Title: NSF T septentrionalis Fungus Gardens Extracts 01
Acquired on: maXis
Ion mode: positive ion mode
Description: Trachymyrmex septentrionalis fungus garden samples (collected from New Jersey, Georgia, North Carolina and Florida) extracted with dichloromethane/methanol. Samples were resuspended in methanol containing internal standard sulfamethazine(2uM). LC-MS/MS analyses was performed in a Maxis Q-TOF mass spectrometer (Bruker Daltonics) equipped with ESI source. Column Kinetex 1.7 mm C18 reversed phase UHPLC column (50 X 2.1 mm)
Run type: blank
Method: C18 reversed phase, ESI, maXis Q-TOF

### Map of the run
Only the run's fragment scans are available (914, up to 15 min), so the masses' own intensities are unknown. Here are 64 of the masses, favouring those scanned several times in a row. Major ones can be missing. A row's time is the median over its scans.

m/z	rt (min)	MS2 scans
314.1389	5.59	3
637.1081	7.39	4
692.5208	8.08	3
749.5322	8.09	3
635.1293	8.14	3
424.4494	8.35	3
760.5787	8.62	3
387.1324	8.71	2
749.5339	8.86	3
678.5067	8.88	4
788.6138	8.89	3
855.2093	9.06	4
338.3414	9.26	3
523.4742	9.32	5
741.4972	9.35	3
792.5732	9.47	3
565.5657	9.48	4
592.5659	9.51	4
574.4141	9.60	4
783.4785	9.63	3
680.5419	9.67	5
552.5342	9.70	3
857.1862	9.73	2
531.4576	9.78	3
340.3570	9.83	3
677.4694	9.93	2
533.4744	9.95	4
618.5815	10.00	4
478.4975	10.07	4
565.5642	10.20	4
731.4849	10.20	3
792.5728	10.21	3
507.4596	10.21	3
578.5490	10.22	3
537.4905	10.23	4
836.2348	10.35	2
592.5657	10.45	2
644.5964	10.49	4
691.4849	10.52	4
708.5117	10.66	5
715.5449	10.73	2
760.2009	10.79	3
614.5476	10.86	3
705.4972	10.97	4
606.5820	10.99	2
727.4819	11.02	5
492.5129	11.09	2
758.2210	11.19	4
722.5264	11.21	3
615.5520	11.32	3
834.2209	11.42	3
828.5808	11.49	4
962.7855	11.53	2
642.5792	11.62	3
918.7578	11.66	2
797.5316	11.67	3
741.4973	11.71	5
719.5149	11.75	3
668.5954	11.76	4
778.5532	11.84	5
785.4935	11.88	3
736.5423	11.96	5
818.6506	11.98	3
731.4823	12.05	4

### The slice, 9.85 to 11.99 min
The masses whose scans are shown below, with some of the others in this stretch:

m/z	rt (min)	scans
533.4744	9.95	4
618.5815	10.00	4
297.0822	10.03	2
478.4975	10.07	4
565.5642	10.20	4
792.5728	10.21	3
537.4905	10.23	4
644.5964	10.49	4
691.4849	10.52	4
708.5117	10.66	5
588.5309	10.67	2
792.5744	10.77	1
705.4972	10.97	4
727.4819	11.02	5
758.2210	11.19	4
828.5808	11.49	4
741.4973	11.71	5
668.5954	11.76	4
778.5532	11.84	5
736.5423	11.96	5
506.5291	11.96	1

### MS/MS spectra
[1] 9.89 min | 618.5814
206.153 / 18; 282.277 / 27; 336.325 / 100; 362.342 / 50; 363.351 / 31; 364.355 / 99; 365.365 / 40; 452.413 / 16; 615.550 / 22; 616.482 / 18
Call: Ion formula probably C40H76NO3+.
Peaks: m/z 364.355 C24H46NO+; m/z 362.342 C24H44NO+; m/z 336.325 C22H42NO+

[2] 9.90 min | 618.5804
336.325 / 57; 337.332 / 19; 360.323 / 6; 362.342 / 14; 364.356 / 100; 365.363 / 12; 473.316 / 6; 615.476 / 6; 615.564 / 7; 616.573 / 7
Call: Ion formula probably C40H76NO3+. A better scan would help confirm this.
Peaks: m/z 364.356 C24H46NO+; m/z 362.342 C24H44NO+; m/z 336.325 C22H42NO+

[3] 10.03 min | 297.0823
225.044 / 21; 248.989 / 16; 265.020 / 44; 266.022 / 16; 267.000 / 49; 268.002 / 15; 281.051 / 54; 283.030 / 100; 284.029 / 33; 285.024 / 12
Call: Likely siloxane background ion. A better scan would help confirm this.

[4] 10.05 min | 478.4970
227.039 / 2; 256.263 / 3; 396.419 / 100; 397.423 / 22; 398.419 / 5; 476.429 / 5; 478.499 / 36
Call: Ion formula probably C32H64NO+.
Peaks: m/z 478.499 precursor; m/z 396.419 C26H54NO+ (C6H10 lost)
Candidates for C32H63NO [M+H]+, with the chance of each: CCCCCCCCCCCCCCCCCCCCCCCCCC(=O)NC1CCCCC1 (in silico) (0.10); not listed (0.90)

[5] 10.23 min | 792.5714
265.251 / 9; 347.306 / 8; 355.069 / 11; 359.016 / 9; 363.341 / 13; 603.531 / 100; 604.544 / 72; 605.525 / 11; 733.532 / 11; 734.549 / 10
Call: Ion formula probably C42H83NO10P+.

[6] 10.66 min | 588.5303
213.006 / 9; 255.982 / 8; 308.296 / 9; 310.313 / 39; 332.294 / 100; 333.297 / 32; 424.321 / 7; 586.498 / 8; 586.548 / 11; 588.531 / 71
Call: Likely formula C36H71NO3 ([M+Na]+, ion C36H71NNaO3+). Another ion of the same compound would help confirm this.
Peaks: m/z 588.531 precursor; m/z 332.294 C20H39NNaO+; m/z 308.296 C20H38NO+

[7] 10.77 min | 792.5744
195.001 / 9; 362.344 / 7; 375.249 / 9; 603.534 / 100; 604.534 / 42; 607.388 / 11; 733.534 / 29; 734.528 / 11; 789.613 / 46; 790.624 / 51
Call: Level 3: PG 36:2 | C42H79O10P | [M+NH4]+. Only the total of carbons and double bonds is known.
Peaks: m/z 733.534 C40H78O9P+ (C2H5NO lost); m/z 603.534 C39H71O4+

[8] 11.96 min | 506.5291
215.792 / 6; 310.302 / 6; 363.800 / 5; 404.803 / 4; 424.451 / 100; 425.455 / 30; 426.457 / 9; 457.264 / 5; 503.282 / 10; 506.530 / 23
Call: Ion formula probably C34H68NO+.
Peaks: m/z 506.530 precursor; m/z 424.451 C28H58NO+ (C6H10 lost)

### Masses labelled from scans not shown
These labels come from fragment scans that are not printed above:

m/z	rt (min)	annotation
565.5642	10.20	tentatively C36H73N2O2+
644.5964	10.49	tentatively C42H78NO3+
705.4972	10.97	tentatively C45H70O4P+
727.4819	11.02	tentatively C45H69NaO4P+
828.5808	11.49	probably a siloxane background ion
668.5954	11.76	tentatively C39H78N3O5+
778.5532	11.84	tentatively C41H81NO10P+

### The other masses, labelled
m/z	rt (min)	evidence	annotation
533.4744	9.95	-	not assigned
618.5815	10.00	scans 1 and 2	tentatively C40H76NO3+
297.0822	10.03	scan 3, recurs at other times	probably a siloxane background ion (perhaps background, or a peak's tail)
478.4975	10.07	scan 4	tentatively C32H64NO+
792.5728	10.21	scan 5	tentatively C42H83NO10P+
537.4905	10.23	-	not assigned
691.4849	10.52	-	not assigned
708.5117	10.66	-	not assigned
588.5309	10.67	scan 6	probably C36H71NO3 [M+Na]+
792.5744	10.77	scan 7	PG 36:2 or its isomer BMP, C42H79O10P [M+NH4]+
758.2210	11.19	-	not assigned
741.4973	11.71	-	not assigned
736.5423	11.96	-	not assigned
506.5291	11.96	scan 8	tentatively C34H68NO+